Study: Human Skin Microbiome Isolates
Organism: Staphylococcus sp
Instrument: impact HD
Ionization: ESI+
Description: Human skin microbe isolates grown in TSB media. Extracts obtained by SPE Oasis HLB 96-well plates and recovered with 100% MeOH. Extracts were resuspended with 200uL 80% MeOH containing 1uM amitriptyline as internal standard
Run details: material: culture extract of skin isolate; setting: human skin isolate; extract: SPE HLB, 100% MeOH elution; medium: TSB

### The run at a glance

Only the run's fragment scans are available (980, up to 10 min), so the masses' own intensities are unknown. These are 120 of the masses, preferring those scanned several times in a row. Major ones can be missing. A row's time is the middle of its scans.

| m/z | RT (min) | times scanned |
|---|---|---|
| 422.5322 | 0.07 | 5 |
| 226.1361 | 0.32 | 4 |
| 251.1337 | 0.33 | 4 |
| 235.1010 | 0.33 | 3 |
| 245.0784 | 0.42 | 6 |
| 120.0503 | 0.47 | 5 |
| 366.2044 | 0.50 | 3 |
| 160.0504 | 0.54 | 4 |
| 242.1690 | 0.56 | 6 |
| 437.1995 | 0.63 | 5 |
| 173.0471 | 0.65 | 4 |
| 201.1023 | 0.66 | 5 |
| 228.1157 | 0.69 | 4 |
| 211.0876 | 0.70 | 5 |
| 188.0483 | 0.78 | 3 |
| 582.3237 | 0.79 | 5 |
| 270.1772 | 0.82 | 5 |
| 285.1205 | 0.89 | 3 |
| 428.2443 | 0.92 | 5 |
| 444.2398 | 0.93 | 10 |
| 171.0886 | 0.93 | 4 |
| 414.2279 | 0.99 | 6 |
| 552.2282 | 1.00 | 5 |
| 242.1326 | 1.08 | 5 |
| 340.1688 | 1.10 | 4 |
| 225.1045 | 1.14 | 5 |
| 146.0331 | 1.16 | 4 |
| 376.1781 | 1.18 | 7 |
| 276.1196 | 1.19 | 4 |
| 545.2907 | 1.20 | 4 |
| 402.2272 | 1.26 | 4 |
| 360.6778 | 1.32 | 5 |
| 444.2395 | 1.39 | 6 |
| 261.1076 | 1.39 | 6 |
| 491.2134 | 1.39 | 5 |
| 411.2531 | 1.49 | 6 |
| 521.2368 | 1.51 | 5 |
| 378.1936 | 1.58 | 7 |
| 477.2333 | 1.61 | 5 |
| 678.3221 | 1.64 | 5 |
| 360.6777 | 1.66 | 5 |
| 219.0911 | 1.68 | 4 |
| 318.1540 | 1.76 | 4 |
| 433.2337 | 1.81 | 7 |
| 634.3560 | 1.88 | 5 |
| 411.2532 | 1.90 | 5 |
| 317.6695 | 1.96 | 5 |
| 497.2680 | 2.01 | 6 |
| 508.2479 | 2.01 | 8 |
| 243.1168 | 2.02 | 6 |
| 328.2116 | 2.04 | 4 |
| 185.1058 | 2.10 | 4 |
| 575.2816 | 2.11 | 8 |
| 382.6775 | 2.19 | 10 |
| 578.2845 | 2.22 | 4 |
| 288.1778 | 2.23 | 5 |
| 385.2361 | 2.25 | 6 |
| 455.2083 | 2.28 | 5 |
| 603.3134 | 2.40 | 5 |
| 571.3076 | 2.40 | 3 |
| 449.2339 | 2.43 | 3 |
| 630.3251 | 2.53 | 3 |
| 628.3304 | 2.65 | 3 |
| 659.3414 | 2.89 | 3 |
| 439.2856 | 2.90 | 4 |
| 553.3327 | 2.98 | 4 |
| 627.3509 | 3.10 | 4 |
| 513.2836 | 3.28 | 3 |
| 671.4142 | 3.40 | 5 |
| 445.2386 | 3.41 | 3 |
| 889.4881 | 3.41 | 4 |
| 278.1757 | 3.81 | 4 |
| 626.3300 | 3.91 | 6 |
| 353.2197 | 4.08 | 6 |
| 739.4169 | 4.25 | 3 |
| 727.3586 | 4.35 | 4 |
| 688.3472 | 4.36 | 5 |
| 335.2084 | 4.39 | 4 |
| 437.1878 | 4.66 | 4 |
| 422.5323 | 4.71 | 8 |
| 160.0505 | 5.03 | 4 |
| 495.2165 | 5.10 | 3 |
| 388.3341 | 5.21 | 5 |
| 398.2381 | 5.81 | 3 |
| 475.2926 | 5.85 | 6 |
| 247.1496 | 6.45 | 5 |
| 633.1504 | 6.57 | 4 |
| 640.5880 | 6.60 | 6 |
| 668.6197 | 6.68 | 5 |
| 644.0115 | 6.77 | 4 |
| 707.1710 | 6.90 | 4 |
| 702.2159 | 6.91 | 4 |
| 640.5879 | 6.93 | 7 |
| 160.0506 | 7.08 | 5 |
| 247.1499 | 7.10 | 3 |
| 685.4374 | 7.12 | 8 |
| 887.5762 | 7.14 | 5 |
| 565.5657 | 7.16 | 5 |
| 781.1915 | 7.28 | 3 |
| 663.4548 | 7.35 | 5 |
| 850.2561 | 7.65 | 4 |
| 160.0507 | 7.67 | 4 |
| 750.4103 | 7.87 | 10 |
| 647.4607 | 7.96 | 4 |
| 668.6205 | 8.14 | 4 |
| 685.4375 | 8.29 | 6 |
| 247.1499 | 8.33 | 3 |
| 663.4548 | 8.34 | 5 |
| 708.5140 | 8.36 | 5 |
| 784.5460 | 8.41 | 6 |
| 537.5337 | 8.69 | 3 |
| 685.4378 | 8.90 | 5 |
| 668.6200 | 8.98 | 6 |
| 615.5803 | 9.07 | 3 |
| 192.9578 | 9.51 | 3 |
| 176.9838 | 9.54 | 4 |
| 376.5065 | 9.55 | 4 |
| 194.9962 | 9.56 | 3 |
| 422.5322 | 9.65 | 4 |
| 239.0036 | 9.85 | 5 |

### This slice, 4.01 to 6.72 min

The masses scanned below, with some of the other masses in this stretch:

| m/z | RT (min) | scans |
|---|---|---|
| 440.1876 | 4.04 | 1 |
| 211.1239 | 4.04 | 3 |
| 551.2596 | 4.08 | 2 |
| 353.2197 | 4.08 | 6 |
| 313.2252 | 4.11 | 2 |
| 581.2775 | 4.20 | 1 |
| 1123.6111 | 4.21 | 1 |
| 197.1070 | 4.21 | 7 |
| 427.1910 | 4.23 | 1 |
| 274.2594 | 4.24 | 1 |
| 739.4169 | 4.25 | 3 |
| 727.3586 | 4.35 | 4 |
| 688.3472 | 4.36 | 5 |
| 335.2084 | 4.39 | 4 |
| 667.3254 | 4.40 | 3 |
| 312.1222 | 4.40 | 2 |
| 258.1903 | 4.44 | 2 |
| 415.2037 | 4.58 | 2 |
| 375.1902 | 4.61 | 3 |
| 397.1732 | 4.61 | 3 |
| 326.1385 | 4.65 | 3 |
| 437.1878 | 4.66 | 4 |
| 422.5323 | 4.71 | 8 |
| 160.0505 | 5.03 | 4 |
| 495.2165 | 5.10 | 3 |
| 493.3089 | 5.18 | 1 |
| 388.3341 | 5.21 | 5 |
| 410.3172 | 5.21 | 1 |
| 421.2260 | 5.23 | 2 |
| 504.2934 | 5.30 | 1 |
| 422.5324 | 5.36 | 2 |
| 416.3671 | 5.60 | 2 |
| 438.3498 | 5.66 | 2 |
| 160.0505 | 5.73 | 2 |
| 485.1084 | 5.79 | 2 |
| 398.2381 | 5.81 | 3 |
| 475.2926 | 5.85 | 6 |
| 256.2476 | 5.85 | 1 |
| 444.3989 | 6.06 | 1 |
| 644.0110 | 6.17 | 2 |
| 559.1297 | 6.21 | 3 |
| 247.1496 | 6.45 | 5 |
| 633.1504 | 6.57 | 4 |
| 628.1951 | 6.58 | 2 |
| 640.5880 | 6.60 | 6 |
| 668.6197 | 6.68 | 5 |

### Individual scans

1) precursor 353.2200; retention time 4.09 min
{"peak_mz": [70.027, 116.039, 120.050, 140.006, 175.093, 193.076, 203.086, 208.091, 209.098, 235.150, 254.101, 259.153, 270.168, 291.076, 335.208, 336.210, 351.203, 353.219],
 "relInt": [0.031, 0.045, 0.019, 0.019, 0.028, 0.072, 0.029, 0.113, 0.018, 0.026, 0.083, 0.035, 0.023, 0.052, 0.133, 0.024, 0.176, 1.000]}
Losses from the precursor: H2O to 335.208. No confident formula. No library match.

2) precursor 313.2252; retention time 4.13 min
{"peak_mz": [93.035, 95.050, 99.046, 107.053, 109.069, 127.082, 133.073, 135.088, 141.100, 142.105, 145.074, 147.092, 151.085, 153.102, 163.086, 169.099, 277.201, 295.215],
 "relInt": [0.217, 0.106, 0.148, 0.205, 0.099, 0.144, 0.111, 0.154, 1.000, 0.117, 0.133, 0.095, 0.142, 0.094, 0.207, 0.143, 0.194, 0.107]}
Losses from the precursor: H2O to 295.215. Small ions: 153.102 C8H13N2O+, 147.092 C9H11N2+. No confident formula. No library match.

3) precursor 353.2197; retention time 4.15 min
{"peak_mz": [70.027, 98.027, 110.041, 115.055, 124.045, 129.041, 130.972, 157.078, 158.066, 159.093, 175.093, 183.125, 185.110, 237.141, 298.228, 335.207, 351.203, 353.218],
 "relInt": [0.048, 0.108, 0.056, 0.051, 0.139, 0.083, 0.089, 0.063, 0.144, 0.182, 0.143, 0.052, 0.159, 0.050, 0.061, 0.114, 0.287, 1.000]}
Losses from the precursor: H2O to 335.207. Small ions: 115.055 C9H7+. No confident formula. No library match.

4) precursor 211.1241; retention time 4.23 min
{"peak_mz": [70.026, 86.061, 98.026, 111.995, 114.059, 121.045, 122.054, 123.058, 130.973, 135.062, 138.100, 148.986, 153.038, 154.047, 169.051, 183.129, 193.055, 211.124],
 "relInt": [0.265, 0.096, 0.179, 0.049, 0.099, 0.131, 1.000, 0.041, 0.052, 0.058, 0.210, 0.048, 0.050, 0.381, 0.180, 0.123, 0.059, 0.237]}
Losses from the precursor: CO to 183.129. No confident formula. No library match.

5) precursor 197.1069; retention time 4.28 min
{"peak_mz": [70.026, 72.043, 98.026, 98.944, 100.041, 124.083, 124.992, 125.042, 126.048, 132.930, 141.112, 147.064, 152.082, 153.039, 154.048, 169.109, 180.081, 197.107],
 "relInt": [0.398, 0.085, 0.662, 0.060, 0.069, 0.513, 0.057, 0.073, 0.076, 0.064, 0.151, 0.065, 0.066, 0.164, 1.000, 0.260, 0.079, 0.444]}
No confident formula. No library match.

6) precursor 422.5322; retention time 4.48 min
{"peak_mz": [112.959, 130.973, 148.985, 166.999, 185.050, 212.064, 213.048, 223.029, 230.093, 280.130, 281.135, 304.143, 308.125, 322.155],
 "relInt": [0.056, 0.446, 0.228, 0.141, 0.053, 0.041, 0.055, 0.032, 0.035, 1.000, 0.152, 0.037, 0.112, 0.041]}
Likely inorganic or metal-containing ion. A better scan would help confirm this. Confidence 0.78.

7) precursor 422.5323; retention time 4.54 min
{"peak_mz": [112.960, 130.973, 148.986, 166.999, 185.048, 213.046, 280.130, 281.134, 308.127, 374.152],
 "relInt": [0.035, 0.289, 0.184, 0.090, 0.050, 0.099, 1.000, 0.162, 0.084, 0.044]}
Likely inorganic or metal-containing ion. A better scan would help confirm this. Confidence 0.78.

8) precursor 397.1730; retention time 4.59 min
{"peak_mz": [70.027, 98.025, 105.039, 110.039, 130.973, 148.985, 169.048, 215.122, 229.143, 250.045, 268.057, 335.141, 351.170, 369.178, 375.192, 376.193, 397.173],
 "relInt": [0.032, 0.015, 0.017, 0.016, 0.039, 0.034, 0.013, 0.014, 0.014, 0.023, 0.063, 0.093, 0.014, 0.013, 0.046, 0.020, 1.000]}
Ion formula probably C20H26N2NaO5+. A better scan would help confirm this.

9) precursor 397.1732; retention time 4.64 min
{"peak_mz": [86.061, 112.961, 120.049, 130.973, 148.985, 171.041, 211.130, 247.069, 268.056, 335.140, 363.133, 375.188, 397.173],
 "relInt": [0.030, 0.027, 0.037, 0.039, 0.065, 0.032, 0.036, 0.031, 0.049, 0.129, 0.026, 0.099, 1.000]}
Ion formula probably C20H26N2NaO5+. A better scan would help confirm this.

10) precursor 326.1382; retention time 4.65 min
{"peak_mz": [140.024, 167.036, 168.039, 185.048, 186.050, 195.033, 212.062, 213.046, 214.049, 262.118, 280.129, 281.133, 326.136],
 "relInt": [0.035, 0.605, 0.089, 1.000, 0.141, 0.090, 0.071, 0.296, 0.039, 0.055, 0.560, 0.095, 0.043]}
Ion C19H20NO4+, likely [M+H]+ of C19H19NO4; structure open.

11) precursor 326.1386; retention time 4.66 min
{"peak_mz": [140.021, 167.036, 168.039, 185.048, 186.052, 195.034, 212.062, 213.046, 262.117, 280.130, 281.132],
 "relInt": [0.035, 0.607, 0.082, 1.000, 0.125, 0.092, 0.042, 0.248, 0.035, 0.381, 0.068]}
Ion C19H20NO4+, likely [M+H]+ of C19H19NO4; structure open.

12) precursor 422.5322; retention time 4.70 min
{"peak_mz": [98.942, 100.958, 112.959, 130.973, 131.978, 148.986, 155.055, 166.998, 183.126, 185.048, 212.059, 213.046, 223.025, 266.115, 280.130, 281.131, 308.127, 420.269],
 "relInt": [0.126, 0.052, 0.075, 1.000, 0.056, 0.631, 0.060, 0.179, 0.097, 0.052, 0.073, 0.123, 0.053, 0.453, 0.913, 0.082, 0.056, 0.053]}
Likely inorganic or metal-containing ion. A better scan would help confirm this. Confidence 0.78.

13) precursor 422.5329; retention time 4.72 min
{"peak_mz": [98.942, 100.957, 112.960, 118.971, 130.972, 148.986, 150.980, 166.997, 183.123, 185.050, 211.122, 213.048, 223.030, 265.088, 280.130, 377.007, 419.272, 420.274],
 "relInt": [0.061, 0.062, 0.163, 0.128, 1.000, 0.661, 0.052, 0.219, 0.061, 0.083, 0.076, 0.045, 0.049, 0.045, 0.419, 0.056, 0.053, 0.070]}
Likely inorganic or metal-containing ion. A better scan would help confirm this. Confidence 0.78.

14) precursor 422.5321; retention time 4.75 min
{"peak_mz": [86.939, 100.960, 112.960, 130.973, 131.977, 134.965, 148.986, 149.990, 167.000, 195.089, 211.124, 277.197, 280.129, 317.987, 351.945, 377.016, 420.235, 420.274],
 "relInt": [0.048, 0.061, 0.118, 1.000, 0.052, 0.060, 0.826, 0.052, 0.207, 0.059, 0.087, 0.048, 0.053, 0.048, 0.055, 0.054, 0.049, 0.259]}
Likely inorganic or metal-containing ion. Confidence 0.80.

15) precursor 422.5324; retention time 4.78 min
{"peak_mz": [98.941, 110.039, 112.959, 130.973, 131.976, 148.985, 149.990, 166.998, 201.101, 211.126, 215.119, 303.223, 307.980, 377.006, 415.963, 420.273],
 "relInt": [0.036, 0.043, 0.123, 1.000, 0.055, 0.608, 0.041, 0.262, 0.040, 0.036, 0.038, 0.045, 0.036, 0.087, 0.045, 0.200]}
Likely inorganic or metal-containing ion. Confidence 0.80.

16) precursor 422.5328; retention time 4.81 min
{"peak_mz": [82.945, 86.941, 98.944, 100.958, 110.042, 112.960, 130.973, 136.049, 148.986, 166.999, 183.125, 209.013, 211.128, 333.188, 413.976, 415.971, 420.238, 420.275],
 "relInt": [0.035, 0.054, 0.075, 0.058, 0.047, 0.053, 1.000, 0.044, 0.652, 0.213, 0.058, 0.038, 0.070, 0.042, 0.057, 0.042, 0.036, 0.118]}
Likely inorganic or metal-containing ion. Confidence 0.80.

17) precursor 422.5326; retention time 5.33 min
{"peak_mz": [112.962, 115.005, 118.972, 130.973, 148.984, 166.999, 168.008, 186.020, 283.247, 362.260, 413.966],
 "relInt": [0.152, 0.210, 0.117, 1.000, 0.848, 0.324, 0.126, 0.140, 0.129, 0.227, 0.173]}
Likely inorganic or metal-containing ion. Confidence 0.80.

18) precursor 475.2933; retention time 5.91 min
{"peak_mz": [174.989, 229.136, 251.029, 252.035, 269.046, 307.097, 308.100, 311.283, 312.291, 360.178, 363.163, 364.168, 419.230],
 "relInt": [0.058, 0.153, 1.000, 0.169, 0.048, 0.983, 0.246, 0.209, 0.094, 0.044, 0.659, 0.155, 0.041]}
Ion formula probably C26H35N8O+. This ion alone may not settle the call. Much of the strong signal is not assigned to this ion.

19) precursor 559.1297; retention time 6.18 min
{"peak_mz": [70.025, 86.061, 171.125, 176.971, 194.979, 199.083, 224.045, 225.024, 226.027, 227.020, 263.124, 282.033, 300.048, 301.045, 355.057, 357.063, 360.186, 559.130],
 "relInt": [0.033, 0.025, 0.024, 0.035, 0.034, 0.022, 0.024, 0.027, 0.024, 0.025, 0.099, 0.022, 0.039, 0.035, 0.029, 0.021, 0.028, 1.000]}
Ion formula probably C26H25ClN6NaO3S+. A better scan would help confirm this. Confidence 0.69.
Possible structures for C26H25ClN6O3S [M+Na]+ (probability):
  N#CCCN(C1CCCC1)S(=O)(=O)c1ccc(Nc2ncc3c(n2)-c2ccc(Cl)cc2NC(=O)C3)cc1, p=8%
  [C-]#[N+]CCN(C1CCCC1)S(=O)(=O)c1ccc(Nc2ncc3c(n2)-c2ccc(Cl)cc2NC(=O)C3)cc1, p=3%
  something else, p=89%
Peak formulas, by exact mass:
  86.061 C4H8NO+
  171.125 C7H15N4O+
  176.971 C7H3ClNaO2+
  199.083 C7H11N4O3+
  300.048 C19H10NOS+
  559.130 C26H25ClN6NaO3S+ precursor

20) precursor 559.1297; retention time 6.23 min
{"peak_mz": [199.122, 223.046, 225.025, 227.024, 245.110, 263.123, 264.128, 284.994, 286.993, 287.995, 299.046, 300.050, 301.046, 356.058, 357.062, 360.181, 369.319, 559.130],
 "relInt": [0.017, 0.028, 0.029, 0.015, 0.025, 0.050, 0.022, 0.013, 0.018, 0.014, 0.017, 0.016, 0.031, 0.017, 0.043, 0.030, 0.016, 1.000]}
Ion formula probably C26H25ClN6NaO3S+. A better scan would help confirm this. Confidence 0.69.
Possible structures for C26H25ClN6O3S [M+Na]+ (probability):
  N#CCCN(C1CCCC1)S(=O)(=O)c1ccc(Nc2ncc3c(n2)-c2ccc(Cl)cc2NC(=O)C3)cc1, p=8%
  [C-]#[N+]CCN(C1CCCC1)S(=O)(=O)c1ccc(Nc2ncc3c(n2)-c2ccc(Cl)cc2NC(=O)C3)cc1, p=3%
  something else, p=89%
Peak formulas, by exact mass:
  360.181 C21H22N5O+
  559.130 C26H25ClN6NaO3S+ precursor

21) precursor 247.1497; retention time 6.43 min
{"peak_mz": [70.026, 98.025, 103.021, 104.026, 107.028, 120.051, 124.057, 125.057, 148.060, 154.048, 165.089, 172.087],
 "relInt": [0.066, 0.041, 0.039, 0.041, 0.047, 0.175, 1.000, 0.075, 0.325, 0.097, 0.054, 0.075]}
No confident formula. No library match.

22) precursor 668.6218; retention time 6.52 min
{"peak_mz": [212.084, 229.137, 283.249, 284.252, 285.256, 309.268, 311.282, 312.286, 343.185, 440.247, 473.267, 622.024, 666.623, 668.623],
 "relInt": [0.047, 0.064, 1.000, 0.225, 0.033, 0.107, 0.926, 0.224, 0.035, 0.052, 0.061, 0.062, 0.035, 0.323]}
Ion formula probably C41H82NO5+. A better scan would help confirm this.

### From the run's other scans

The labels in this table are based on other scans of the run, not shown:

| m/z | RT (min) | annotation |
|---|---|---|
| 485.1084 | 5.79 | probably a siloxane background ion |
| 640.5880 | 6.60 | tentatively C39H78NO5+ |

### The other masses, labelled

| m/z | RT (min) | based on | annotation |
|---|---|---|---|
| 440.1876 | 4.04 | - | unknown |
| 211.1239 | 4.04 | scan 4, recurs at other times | unknown (perhaps background, or a peak's tail) |
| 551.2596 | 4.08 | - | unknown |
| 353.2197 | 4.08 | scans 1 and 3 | unknown |
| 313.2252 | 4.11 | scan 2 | unknown |
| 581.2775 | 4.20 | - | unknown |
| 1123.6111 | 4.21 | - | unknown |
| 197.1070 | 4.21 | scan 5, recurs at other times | unknown (perhaps background, or a peak's tail) |
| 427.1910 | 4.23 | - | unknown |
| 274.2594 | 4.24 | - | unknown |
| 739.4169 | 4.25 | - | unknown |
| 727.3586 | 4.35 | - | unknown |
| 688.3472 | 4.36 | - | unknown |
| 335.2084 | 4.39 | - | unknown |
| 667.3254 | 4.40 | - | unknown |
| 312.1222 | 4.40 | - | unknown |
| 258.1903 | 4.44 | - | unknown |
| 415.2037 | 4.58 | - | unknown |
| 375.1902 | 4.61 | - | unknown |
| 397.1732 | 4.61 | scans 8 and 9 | tentatively C20H26N2NaO5+ |
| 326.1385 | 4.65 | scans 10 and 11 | probably C19H19NO4 [M+H]+ |
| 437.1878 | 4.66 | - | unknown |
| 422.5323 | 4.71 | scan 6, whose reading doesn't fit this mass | unknown |
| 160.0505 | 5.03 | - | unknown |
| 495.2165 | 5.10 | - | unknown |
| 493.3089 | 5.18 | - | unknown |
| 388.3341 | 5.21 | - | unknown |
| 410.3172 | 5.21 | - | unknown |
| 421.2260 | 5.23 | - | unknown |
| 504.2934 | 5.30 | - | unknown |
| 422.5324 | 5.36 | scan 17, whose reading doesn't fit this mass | unknown |
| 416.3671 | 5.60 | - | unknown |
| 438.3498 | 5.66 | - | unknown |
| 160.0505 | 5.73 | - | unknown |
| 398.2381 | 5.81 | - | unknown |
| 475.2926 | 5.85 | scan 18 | tentatively C26H35N8O+ (the spectrum may be mixed) |
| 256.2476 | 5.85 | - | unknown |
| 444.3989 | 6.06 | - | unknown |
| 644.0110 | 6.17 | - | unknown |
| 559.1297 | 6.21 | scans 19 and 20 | tentatively C26H25ClN6NaO3S+ |
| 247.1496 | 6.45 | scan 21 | unknown |
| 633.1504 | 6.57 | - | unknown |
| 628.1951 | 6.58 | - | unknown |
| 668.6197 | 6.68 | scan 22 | tentatively C41H82NO5+ |